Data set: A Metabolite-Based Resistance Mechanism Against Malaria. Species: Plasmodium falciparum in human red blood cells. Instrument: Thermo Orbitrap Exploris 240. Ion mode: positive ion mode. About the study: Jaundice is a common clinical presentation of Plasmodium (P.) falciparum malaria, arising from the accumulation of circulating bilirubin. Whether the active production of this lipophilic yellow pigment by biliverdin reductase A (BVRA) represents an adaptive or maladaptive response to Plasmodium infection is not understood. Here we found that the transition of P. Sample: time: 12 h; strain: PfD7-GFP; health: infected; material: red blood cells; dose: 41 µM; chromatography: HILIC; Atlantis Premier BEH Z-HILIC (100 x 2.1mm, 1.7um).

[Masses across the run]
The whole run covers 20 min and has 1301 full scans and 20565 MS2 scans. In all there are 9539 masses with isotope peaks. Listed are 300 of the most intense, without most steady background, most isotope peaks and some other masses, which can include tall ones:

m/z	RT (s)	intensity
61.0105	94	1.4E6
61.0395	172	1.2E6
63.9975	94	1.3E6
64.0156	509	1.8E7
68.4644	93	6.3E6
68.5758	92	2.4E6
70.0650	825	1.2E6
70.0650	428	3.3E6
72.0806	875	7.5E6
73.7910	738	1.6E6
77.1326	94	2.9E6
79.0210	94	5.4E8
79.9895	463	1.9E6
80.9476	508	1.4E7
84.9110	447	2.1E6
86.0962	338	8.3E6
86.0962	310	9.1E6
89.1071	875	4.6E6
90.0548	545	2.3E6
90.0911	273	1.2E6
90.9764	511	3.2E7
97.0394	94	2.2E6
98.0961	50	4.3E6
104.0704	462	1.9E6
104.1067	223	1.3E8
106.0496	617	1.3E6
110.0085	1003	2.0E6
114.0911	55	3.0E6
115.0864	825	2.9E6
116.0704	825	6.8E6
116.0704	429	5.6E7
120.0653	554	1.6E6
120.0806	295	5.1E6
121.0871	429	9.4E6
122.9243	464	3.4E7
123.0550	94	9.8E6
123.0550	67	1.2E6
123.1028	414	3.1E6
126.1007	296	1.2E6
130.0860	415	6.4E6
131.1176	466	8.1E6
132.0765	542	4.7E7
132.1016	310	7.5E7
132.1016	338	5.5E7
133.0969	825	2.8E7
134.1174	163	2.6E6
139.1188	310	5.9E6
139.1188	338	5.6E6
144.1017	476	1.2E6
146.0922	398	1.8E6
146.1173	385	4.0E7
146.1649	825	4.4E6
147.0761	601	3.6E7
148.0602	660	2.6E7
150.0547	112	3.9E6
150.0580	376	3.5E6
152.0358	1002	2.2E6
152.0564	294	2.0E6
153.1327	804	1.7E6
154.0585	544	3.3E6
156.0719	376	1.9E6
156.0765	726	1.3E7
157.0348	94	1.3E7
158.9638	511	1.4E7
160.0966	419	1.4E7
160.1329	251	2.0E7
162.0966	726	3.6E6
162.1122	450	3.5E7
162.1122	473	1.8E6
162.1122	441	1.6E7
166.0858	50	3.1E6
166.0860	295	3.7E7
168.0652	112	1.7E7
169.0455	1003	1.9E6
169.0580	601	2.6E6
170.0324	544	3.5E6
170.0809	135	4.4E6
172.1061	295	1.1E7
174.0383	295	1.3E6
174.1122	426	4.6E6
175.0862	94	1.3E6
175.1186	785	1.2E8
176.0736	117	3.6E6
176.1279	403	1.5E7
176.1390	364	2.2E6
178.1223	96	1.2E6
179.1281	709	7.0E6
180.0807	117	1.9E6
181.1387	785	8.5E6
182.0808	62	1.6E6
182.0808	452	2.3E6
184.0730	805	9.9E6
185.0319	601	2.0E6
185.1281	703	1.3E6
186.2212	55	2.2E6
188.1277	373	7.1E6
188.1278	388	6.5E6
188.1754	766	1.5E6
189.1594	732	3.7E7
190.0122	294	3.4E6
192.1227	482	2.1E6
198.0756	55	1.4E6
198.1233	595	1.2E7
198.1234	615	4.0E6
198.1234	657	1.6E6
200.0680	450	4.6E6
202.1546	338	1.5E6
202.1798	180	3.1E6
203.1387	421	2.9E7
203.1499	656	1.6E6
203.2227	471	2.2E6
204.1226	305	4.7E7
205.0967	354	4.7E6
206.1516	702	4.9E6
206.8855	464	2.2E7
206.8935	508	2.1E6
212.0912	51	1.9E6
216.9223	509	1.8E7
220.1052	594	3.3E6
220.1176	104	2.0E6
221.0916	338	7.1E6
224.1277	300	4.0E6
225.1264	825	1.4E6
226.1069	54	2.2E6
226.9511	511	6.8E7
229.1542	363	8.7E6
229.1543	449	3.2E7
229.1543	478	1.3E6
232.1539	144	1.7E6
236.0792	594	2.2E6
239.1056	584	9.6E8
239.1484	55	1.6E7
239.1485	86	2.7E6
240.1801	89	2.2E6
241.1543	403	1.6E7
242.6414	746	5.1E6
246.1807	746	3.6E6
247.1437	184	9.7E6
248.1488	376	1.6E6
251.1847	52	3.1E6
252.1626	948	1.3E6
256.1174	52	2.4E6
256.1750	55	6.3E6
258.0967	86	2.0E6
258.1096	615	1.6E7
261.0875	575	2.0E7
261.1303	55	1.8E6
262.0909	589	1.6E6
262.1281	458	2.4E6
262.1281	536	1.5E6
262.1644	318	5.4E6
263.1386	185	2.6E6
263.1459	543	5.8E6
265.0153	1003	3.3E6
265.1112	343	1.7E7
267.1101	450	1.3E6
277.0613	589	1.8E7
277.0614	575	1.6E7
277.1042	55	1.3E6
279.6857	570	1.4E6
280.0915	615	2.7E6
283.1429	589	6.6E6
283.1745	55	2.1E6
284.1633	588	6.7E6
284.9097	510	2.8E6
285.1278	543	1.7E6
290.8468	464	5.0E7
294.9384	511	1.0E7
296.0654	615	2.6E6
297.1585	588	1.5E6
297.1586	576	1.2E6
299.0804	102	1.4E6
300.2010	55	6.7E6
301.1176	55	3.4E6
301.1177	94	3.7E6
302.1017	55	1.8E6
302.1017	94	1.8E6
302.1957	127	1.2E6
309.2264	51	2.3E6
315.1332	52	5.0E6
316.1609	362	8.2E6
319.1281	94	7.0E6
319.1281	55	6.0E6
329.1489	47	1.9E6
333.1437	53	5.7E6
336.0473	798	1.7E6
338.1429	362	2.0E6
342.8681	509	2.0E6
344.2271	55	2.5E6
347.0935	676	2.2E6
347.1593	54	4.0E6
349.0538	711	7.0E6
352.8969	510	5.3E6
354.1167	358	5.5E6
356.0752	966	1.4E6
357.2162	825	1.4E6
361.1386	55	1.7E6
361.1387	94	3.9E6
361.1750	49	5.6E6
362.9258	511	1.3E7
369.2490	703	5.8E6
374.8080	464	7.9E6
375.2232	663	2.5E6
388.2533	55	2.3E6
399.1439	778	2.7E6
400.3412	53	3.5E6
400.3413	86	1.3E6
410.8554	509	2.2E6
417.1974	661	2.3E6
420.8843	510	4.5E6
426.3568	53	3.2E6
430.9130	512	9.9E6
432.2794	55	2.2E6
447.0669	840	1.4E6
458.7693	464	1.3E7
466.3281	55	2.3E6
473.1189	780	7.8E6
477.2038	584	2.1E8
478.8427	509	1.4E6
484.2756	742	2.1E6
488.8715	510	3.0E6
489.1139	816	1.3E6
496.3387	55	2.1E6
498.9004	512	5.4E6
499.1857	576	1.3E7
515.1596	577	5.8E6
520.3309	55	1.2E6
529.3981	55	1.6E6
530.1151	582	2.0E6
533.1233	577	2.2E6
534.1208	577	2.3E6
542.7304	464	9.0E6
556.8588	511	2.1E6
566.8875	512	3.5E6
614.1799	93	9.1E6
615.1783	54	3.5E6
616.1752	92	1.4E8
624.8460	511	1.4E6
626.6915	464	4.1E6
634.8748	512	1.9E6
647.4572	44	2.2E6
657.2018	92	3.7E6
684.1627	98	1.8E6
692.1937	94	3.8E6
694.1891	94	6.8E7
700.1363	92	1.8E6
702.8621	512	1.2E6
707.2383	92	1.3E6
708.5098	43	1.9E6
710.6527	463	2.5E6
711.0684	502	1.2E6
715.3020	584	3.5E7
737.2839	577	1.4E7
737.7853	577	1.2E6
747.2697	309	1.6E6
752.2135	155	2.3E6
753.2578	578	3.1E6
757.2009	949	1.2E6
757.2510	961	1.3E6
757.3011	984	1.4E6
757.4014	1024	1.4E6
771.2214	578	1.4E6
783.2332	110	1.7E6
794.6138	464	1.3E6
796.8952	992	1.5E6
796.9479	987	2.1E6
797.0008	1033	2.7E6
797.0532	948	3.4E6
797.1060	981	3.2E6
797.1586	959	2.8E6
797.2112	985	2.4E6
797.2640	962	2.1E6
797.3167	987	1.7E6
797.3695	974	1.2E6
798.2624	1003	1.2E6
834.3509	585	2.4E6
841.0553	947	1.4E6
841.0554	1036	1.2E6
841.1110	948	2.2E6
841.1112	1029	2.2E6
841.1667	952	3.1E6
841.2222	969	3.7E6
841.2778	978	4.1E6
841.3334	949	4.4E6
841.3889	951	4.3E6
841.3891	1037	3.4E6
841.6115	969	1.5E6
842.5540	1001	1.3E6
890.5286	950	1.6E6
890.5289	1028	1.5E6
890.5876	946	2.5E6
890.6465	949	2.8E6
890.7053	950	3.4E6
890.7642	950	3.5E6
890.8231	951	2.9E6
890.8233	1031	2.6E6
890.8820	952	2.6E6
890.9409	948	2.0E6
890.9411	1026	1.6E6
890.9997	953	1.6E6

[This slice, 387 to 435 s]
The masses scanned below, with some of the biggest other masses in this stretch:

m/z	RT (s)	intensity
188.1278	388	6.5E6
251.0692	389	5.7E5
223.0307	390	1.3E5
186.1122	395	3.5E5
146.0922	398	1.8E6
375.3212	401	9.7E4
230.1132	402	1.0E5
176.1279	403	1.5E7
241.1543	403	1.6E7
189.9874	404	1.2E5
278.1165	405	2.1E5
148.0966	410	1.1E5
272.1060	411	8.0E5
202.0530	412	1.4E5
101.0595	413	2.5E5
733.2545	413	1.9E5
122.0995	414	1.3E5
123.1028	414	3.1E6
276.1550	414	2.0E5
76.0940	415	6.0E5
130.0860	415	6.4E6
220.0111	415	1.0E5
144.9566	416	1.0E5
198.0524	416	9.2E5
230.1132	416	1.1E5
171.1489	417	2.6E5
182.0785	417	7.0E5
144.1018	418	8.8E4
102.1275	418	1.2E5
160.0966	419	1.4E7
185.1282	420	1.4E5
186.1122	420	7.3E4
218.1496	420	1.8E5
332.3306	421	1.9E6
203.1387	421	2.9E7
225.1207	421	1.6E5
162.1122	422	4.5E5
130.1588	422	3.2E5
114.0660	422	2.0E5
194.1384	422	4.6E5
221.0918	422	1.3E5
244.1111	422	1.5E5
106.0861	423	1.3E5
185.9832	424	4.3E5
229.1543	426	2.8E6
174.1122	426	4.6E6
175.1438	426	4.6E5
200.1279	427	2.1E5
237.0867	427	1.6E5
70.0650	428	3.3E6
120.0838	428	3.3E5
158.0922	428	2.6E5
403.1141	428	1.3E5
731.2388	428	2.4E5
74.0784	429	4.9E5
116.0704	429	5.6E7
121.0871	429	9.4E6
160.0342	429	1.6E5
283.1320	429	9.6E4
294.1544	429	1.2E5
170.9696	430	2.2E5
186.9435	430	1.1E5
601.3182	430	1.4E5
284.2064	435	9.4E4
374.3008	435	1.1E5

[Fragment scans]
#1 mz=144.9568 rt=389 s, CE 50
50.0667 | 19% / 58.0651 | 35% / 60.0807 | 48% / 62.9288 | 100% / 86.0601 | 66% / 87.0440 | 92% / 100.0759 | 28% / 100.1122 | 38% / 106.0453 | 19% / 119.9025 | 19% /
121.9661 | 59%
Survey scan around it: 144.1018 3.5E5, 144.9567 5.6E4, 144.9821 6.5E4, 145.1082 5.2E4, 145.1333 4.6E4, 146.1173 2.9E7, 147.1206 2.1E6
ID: Likely inorganic or metal-containing ion. This scan alone may not settle the call. Estimated probability 0.78. The spectrum may be mixed.

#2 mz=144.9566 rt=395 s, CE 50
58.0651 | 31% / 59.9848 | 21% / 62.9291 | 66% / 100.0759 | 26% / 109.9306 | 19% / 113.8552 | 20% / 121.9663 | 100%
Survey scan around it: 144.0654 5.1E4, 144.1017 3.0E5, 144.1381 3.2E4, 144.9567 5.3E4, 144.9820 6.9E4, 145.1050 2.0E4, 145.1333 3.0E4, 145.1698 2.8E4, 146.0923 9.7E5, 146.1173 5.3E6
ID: Likely inorganic or metal-containing ion. Estimated probability 0.80. The spectrum may be mixed.

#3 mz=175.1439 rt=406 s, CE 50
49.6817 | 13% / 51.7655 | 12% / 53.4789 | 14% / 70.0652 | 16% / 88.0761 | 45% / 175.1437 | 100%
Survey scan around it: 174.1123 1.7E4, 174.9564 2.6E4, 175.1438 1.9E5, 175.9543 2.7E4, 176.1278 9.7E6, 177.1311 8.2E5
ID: Composition C8H19N2O2+; not identified further. Estimated probability 1.00.
Peak formulas, by exact mass: 175.1437 = C8H19N2O2+ precursor; 88.0761 = C4H10NO+ loss of C4H9NO; 70.0652 = C4H8N+

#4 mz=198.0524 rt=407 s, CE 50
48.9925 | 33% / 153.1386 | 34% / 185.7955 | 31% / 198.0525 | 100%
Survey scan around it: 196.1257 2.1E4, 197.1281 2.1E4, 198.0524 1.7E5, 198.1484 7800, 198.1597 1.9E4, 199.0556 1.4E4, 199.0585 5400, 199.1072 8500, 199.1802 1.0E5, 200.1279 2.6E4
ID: Tentative composition C7H13KNO3+. Another ion of the same compound would help confirm this.

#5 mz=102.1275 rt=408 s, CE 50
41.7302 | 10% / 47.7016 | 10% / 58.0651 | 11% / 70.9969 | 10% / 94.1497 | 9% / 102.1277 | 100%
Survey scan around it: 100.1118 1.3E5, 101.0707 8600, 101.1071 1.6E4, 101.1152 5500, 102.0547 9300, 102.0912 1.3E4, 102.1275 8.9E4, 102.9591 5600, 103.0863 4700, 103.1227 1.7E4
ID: Composition C6H16N+; not identified further. This scan alone may not settle the call.

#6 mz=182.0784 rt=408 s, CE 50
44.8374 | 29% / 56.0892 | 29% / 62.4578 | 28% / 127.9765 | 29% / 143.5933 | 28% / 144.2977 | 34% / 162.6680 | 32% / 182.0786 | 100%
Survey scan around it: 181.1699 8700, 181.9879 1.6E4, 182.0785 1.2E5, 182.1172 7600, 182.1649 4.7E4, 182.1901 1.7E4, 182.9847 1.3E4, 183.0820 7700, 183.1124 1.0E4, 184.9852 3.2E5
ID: Tentative composition C7H13NNaO3+. Another ion of the same compound would help confirm this. Some main peaks are unassigned, so the spectrum may be mixed.

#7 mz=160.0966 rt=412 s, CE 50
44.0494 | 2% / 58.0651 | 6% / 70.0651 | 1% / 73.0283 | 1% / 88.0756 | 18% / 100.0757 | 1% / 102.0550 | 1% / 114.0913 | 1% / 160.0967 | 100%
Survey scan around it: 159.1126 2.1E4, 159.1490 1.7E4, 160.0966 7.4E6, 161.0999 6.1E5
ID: Elutes with scan 6, and the two masses fit one molecule, C7H13NO3, as [M+Na]+ there and [M+H]+ here. Likely Betonicine, C[N+]1(C)CC(O)CC1C(=O)[O-] (C7H13NO3, [M+H]+). Estimated probability 0.86.
Chance of each structure: Betonicine, C[N+]1(C)CC(O)CC1C(=O)[O-] as [M+H]+, p=86%; 4-methyl-1,4-oxazepane-6-carboxylic acid, CN1CCOCC(C(=O)O)C1 as [M+H]+, p=5%; 4-hydroxy-1,1-dimethyl-3-pyrrolidin-1-iumcarboxylic acid, C[N+]1(C)CC(O)C(C(=O)O)C1 as [M]+, p=4%; not listed, p=5%
Peak formulas, by exact mass: 160.0967 = C7H14NO3+ precursor; 102.0550 = C4H8NO2+ loss of C3H6O; 100.0757 = C5H10NO+ loss of C2H4O2; 88.0756 = C4H10NO+ loss of C3H4O2; 58.0651 = C3H8N+ dimethyliminium; 44.0494 = C2H6N+

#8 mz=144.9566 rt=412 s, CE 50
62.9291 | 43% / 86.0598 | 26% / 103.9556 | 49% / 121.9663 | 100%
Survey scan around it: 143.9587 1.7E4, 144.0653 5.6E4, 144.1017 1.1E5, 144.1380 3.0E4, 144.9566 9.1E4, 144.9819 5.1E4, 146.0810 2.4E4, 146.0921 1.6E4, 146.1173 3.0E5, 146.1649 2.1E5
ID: Likely inorganic or metal-containing ion. This scan alone may not settle the call. Estimated probability 0.78. The spectrum may be mixed.

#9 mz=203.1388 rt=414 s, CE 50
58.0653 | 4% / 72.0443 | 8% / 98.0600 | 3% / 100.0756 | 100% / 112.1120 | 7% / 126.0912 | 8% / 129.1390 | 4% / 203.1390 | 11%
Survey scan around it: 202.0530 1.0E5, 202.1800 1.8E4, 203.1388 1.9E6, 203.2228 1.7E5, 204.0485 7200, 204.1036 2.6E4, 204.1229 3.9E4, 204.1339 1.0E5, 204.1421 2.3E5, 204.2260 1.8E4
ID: Composition C9H19N2O3+; not identified further. Estimated probability 1.00. Likely class: Carboxylic acids and derivatives.
Peak formulas, by exact mass: 203.1390 = C9H19N2O3+ precursor; 129.1390 = C7H17N2+ loss of C2H2O3; 126.0912 = C7H12NO+ loss of C2H7NO2; 112.1120 = C7H14N+ loss of C2H5NO3; 100.0756 = C5H10NO+; 72.0443 = C3H6NO+

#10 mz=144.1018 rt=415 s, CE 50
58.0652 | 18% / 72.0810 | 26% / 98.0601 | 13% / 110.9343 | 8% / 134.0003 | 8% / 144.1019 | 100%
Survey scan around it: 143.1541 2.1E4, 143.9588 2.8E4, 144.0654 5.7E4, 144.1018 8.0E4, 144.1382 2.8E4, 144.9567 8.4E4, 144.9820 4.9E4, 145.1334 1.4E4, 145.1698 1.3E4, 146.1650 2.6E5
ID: Composition C7H14NO2+; not identified further. Estimated probability 0.99.
Peak formulas, by exact mass: 144.1019 = C7H14NO2+ precursor; 98.0601 = C5H8NO+ loss of C2H6O; 72.0810 = C4H10N+ loss of C3H4O2; 58.0652 = C3H8N+ loss of C4H6O2

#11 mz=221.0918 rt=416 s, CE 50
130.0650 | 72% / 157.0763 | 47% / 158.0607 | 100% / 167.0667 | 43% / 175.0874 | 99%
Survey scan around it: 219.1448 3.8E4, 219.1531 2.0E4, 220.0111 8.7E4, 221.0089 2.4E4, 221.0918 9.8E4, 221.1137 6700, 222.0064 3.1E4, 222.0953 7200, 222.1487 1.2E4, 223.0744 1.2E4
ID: C11H13N2O3+; most likely C11H12N2O3 as [M+H]+. No structure assigned. Estimated probability 0.93.
Chance of each structure for C11H12N2O3 [M+H]+: Oxindolylalanine, NC(CC1C(=O)Nc2ccccc21)C(=O)O, p=46%; O=CC1CC2(O)c3ccccc3NC2(O)N1, p=11%; 5-hydroxy-l-tryptophan, NC(Cc1c[nH]c2ccc(O)cc12)C(=O)O, p=4%; O=C(O)C1CC2(O)c3ccccc3NC2N1, p=3%; not listed, p=36%
Peak formulas, by exact mass: 175.0874 = C10H11N2O+ loss of CH2O2; 158.0607 = C10H8NO+ loss of CH5NO2; 157.0763 = C10H9N2+ loss of CH2O2 + H2O; 130.0650 = C9H8N+ loss of C2H5NO3

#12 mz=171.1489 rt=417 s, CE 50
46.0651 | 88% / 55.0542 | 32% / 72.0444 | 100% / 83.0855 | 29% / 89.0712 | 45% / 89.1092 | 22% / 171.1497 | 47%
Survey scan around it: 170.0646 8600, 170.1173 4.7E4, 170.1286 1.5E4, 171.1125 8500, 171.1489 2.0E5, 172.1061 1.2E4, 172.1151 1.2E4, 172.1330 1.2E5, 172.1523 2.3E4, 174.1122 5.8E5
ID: Best structure, with high confidence: 3-Cyclohexyl-1,1-dimethylurea, CN(C)C(=O)NC1CCCCC1 (C9H18N2O, [M+H]+). Estimated probability 0.92. Likely class: Organic carbonic acids and derivatives.
Chance of each structure for C9H18N2O [M+H]+: 3-Cyclohexyl-1,1-dimethylurea, CN(C)C(=O)NC1CCCCC1, p=92%; not listed, p=8%
Peak formulas, by exact mass: 171.1497 = C9H19N2O+ precursor; 89.0712 = C3H9N2O+ loss of C6H10; 83.0855 = C6H11+ (*C1CCCCC1); 72.0444 = C3H6NO+ loss of C6H13N; 55.0542 = C4H7+; 46.0651 = C2H8N+

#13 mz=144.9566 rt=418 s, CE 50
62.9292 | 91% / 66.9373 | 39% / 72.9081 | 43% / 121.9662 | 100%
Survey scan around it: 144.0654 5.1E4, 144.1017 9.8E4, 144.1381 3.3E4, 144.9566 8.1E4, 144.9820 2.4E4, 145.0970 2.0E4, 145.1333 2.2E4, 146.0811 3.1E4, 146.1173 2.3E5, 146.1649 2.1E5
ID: Likely inorganic or metal-containing ion. Estimated probability 0.65. The spectrum may be mixed.

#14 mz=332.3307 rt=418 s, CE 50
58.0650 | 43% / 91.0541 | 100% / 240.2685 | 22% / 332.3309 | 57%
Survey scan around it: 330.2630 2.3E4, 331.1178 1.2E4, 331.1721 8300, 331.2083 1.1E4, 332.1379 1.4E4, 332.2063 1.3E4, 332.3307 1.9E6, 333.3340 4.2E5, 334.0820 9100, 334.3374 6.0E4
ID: Composition C23H42N+; not identified further. Estimated probability 1.00. Likely class: Benzene and substituted derivatives.
Peak formulas, by exact mass: 332.3309 = C23H42N+ precursor; 240.2685 = C16H34N+ loss of C7H8; 91.0541 = C7H7+; 58.0650 = C3H8N+

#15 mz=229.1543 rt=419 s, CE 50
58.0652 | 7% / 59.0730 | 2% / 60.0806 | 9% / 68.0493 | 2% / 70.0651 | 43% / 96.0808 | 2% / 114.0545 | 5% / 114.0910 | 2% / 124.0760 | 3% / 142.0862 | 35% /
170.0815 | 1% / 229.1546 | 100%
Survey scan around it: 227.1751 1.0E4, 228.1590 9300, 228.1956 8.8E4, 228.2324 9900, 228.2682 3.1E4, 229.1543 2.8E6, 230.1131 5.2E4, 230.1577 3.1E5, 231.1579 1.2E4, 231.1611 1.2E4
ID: Tentatively Tmap, CC(C(=O)N1CCCC1C(=O)[O-])[N+](C)(C)C (C11H21N2O3, [M]+). Estimated probability 0.70. Likely class: Carboxylic acids and derivatives.
Chance of each structure for C11H20N2O3 [M]+: Tmap, CC(C(=O)N1CCCC1C(=O)[O-])[N+](C)(C)C, p=70%; not listed, p=30%
Peak formulas, by exact mass: 229.1546 = C11H21N2O3+ precursor; 142.0862 = C7H12NO2+ loss of C4H9NO; 124.0760 = C7H10NO+; 114.0910 = C6H12NO+; 114.0545 = C5H8NO2+; 96.0808 = C6H10N+; 70.0651 = C4H8N+; 60.0806 = C3H10N+; 58.0652 = C3H8N+

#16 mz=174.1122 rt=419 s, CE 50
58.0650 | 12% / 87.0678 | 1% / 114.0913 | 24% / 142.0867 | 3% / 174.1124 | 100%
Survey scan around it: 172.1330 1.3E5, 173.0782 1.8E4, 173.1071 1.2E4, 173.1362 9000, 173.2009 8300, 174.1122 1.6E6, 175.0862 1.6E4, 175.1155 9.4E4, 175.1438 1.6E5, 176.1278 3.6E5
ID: Composition C8H16NO3+; not identified further. Estimated probability 1.00.
Chance of each structure for C8H16NO3 [M]+: COC(=O)C1CC(O)C[N+]1(C)C (in silico), p=12%; COC(=O)C1C(O)CC[N+]1(C)C (in silico), p=7%; not listed, p=81%
Peak formulas, by exact mass: 174.1124 = C8H16NO3+ precursor; 142.0867 = C7H12NO2+ loss of CH4O; 114.0913 = C6H12NO+ loss of C2H4O2; 58.0650 = C3H8N+

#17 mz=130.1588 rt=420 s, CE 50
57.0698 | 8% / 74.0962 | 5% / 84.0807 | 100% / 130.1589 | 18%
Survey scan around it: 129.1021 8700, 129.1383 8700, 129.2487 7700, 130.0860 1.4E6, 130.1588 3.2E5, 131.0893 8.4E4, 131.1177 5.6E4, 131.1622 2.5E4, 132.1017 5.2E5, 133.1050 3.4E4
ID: Tentative composition C8H20N+. Some main peaks are unassigned, so the spectrum may be mixed. The spectrum may be mixed.

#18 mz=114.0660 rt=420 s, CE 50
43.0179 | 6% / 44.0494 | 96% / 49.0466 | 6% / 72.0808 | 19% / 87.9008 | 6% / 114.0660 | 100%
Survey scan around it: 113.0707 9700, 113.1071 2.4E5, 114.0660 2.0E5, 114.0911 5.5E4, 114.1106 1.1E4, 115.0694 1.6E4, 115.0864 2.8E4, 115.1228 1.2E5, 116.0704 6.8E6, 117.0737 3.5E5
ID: C4H8N3O+; most likely C4H7N3O as [M+H]+. No structure assigned. Estimated probability 0.76.
Chance of each structure for C4H7N3O [M+H]+: Creatinine, CN1CC(=O)NC1=N, p=34%; not listed, p=66%
Peak formulas, by exact mass: 114.0660 = C4H8N3O+ precursor; 44.0494 = C2H6N+ loss of C2H2N2O; 43.0179 = C2H3O+ loss of C2H5N3

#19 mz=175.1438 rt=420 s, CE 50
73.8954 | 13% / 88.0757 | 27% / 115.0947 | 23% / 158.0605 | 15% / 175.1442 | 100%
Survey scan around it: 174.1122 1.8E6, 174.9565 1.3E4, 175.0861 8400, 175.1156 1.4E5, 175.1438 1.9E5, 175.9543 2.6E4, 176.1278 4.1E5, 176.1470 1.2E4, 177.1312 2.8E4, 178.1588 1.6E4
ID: Composition C8H19N2O2+; not identified further.

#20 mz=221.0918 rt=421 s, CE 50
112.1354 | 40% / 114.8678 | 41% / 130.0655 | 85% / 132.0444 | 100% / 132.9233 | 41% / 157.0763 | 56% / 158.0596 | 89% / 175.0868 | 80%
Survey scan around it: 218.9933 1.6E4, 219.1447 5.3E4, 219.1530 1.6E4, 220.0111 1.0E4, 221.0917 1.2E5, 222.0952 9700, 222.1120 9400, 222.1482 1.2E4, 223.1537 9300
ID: C11H13N2O3+; most likely C11H12N2O3 as [M+H]+. No structure assigned. Estimated probability 0.95.
Chance of each structure for C11H12N2O3 [M+H]+: Oxindolylalanine, NC(CC1C(=O)Nc2ccccc21)C(=O)O, p=47%; O=C(O)C1CC2c3ccccc3NOC2N1, p=7%; O=C(O)C1CC2(O)c3ccccc3NC2N1, p=4%; O=C(O)C1NC2Nc3ccccc3C2C1O, p=4%; not listed, p=38%
Peak formulas, by exact mass: 175.0868 = C10H11N2O+ loss of CH2O2; 158.0596 = C10H8NO+ loss of CH5NO2; 157.0763 = C10H9N2+ loss of CH2O2 + H2O; 132.0444 = C8H6NO+ loss of C3H7NO2; 130.0655 = C9H8N+ loss of C2H5NO3

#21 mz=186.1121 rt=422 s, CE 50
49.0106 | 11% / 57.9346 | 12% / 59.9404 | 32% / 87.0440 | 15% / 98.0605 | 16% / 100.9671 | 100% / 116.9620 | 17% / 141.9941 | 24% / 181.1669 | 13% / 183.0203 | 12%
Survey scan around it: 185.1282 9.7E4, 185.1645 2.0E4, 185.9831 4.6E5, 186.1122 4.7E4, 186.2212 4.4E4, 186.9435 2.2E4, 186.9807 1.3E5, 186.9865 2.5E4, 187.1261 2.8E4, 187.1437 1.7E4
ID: Composition C9H16NO3+; not identified further. This scan alone may not settle the call. Some main peaks are unassigned, so the spectrum may be mixed. The spectrum may be mixed.

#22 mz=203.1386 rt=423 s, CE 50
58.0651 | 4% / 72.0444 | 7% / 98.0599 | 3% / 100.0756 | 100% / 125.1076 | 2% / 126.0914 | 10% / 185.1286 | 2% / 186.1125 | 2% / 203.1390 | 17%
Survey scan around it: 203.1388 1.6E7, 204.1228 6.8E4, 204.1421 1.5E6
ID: Tentatively N-Acetylisoputreanine, CC(=O)NCCCNCCCC(=O)O (C9H18N2O3, [M+H]+). Estimated probability 0.68. Likely class: Carboxylic acids and derivatives.
Chance of each structure for C9H18N2O3 [M+H]+: N-Acetylisoputreanine, CC(=O)NCCCNCCCC(=O)O, p=68%; not listed, p=32%
Peak formulas, by exact mass: 203.1390 = C9H19N2O3+ precursor; 126.0914 = C7H12NO+ loss of C2H7NO2; 100.0756 = C5H10NO+; 72.0444 = C3H6NO+

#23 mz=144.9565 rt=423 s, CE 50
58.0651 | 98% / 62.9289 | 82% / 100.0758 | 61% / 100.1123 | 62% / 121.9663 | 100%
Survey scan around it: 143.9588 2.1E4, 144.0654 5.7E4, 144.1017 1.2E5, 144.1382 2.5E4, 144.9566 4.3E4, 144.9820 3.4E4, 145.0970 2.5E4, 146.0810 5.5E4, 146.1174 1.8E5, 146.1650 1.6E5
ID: Likely inorganic or metal-containing ion. Estimated probability 0.80. The spectrum may be mixed.

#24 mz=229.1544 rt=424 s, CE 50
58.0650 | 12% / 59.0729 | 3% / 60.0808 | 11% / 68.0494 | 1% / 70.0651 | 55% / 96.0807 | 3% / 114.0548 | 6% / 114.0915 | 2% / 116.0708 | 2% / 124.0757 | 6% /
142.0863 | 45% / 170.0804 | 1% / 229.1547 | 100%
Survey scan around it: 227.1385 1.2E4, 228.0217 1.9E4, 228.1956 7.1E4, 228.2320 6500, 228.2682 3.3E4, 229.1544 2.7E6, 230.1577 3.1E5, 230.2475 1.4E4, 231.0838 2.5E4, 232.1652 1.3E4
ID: Tentatively Tmap, CC(C(=O)N1CCCC1C(=O)[O-])[N+](C)(C)C (C11H21N2O3, [M]+). Estimated probability 0.70. Likely class: Carboxylic acids and derivatives.
Chance of each structure for C11H20N2O3 [M]+: Tmap, CC(C(=O)N1CCCC1C(=O)[O-])[N+](C)(C)C, p=70%; not listed, p=30%
Peak formulas, by exact mass: 229.1547 = C11H21N2O3+ precursor; 142.0863 = C7H12NO2+ loss of C4H9NO; 124.0757 = C7H10NO+; 114.0548 = C5H8NO2+; 96.0807 = C6H10N+; 70.0651 = C4H8N+; 60.0808 = C3H10N+; 58.0650 = C3H8N+

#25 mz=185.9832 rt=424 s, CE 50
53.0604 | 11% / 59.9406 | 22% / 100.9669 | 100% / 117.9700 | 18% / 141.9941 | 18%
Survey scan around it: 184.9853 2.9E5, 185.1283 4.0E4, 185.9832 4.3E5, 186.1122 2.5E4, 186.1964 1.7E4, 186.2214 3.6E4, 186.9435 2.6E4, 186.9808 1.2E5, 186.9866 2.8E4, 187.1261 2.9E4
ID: Likely inorganic or metal-containing ion. Estimated probability 0.80.

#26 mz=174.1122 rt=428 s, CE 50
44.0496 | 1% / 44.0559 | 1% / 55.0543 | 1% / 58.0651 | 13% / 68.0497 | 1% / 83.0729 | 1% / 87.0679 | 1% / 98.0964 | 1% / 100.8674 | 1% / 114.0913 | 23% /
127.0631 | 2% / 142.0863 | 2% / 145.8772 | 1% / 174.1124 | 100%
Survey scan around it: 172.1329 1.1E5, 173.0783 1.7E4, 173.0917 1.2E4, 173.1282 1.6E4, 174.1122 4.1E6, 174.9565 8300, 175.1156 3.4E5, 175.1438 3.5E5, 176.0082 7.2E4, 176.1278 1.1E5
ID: Composition C8H16NO3+; not identified further. Estimated probability 1.00.
Chance of each structure for C8H16NO3 [M]+: COC(=O)C1CC(O)C[N+]1(C)C (in silico), p=12%; COC(=O)C1C(O)CC[N+]1(C)C (in silico), p=7%; not listed, p=81%
Peak formulas, by exact mass: 174.1124 = C8H16NO3+ precursor; 142.0863 = C7H12NO2+ loss of CH4O; 114.0913 = C6H12NO+ loss of C2H4O2; 58.0651 = C3H8N+; 44.0496 = C2H6N+

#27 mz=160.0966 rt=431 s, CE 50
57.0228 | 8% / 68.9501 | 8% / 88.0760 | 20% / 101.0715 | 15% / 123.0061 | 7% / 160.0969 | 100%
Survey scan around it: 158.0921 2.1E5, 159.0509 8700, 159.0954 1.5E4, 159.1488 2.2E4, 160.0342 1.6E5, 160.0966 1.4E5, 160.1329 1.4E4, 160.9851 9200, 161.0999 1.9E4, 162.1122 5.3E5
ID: This mass peaks at the same time as that of scan 6, and together they fit one molecule, C7H13NO3, as [M+Na]+ there and [M+H]+ here. So this ion is probably C7H14NO3+.

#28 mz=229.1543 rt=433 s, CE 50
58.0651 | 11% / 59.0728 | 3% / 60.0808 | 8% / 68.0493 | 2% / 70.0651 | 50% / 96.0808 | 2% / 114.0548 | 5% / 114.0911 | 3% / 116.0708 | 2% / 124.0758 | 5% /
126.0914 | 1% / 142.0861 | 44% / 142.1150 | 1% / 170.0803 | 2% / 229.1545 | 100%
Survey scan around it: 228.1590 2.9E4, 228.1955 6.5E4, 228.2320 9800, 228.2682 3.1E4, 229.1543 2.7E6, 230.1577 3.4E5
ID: Tentatively Tmap, CC(C(=O)N1CCCC1C(=O)[O-])[N+](C)(C)C (C11H21N2O3, [M]+). Estimated probability 0.70. Likely class: Carboxylic acids and derivatives.
Chance of each structure for C11H20N2O3 [M]+: Tmap, CC(C(=O)N1CCCC1C(=O)[O-])[N+](C)(C)C, p=70%; not listed, p=30%
Peak formulas, by exact mass: 229.1545 = C11H21N2O3+ precursor; 142.0861 = C7H12NO2+ loss of C4H9NO; 124.0758 = C7H10NO+; 114.0911 = C6H12NO+; 114.0548 = C5H8NO2+; 96.0808 = C6H10N+; 70.0651 = C4H8N+; 60.0808 = C3H10N+; 58.0651 = C3H8N+

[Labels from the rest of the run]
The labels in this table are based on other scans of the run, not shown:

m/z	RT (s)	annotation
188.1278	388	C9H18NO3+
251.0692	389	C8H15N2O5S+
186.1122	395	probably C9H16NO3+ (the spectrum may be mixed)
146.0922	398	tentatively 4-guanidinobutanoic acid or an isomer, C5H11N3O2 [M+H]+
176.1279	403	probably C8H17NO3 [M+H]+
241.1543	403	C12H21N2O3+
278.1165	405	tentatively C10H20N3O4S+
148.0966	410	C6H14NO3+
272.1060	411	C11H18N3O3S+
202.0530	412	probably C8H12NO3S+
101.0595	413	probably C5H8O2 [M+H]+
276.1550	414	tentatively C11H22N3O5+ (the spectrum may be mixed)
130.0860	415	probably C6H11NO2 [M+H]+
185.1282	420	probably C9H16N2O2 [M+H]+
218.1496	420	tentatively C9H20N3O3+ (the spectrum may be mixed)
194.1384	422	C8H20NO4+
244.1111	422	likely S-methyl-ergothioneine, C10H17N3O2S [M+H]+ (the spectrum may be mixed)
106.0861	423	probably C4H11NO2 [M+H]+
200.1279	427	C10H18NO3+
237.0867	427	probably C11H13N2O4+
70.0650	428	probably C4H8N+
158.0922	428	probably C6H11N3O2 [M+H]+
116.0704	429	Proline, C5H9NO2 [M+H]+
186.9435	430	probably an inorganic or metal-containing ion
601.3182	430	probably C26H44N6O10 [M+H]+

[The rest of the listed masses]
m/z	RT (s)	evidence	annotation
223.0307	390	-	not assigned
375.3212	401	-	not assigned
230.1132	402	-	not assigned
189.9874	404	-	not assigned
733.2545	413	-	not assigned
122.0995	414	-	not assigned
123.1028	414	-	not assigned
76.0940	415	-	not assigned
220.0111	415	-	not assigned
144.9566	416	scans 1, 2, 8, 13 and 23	probably an inorganic or metal-containing ion
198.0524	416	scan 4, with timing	probably [M+K]+ of the molecule that gives 160.0966 (likely Betonicine)
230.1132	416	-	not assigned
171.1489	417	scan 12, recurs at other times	3-Cyclohexyl-1,1-dimethylurea, C9H18N2O [M+H]+ (perhaps background, or a peak's tail)
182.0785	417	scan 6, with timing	probably [M+Na]+ of the molecule that gives 160.0966 (likely Betonicine)
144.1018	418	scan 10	C7H14NO2+
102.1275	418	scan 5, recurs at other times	probably C6H16N+ (perhaps background, or a peak's tail)
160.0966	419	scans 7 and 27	likely Betonicine, C7H13NO3 [M+H]+
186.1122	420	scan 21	probably C9H16NO3+ (the spectrum may be mixed)
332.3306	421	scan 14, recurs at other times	C23H42N+ (perhaps background, or a peak's tail)
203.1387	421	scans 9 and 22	tentatively N-Acetylisoputreanine, C9H18N2O3 [M+H]+
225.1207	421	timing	probably [M+Na]+ of the molecule that gives 203.1387 (tentatively N-Acetylisoputreanine)
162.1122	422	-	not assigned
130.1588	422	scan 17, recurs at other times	tentatively C8H20N+ (the spectrum may be mixed) (perhaps background, or a peak's tail)
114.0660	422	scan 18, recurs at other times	probably C4H7N3O [M+H]+ (perhaps background, or a peak's tail)
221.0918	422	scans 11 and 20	probably C11H12N2O3 [M+H]+
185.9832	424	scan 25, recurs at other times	probably an inorganic or metal-containing ion (perhaps background, or a peak's tail)
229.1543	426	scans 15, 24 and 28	tentatively Tmap, C11H21N2O3 [M]+
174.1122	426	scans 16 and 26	C8H16NO3+
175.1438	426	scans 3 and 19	C8H19N2O2+
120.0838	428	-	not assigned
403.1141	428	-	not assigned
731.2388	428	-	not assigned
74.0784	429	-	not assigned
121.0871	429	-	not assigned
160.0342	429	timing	probably [M+2Na-H]+ of the molecule that gives 116.0704 (Proline)
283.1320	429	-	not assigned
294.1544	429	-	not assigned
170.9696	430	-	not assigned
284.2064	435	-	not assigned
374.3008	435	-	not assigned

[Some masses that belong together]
- At 419 s, 3 masses probably come from one molecule, likely Betonicine (C7H13NO3): 160.0966 [M+H]+, 182.0785 [M+Na]+ and 198.0524 [M+K]+.
- At 421 s, 2 masses probably come from one molecule, tentatively N-Acetylisoputreanine (C9H18N2O3): 203.1387 [M+H]+ and 225.1207 [M+Na]+.
- At 429 s, 2 masses probably come from one molecule, Proline (C5H9NO2): 116.0704 [M+H]+ and 160.0342 [M+2Na-H]+.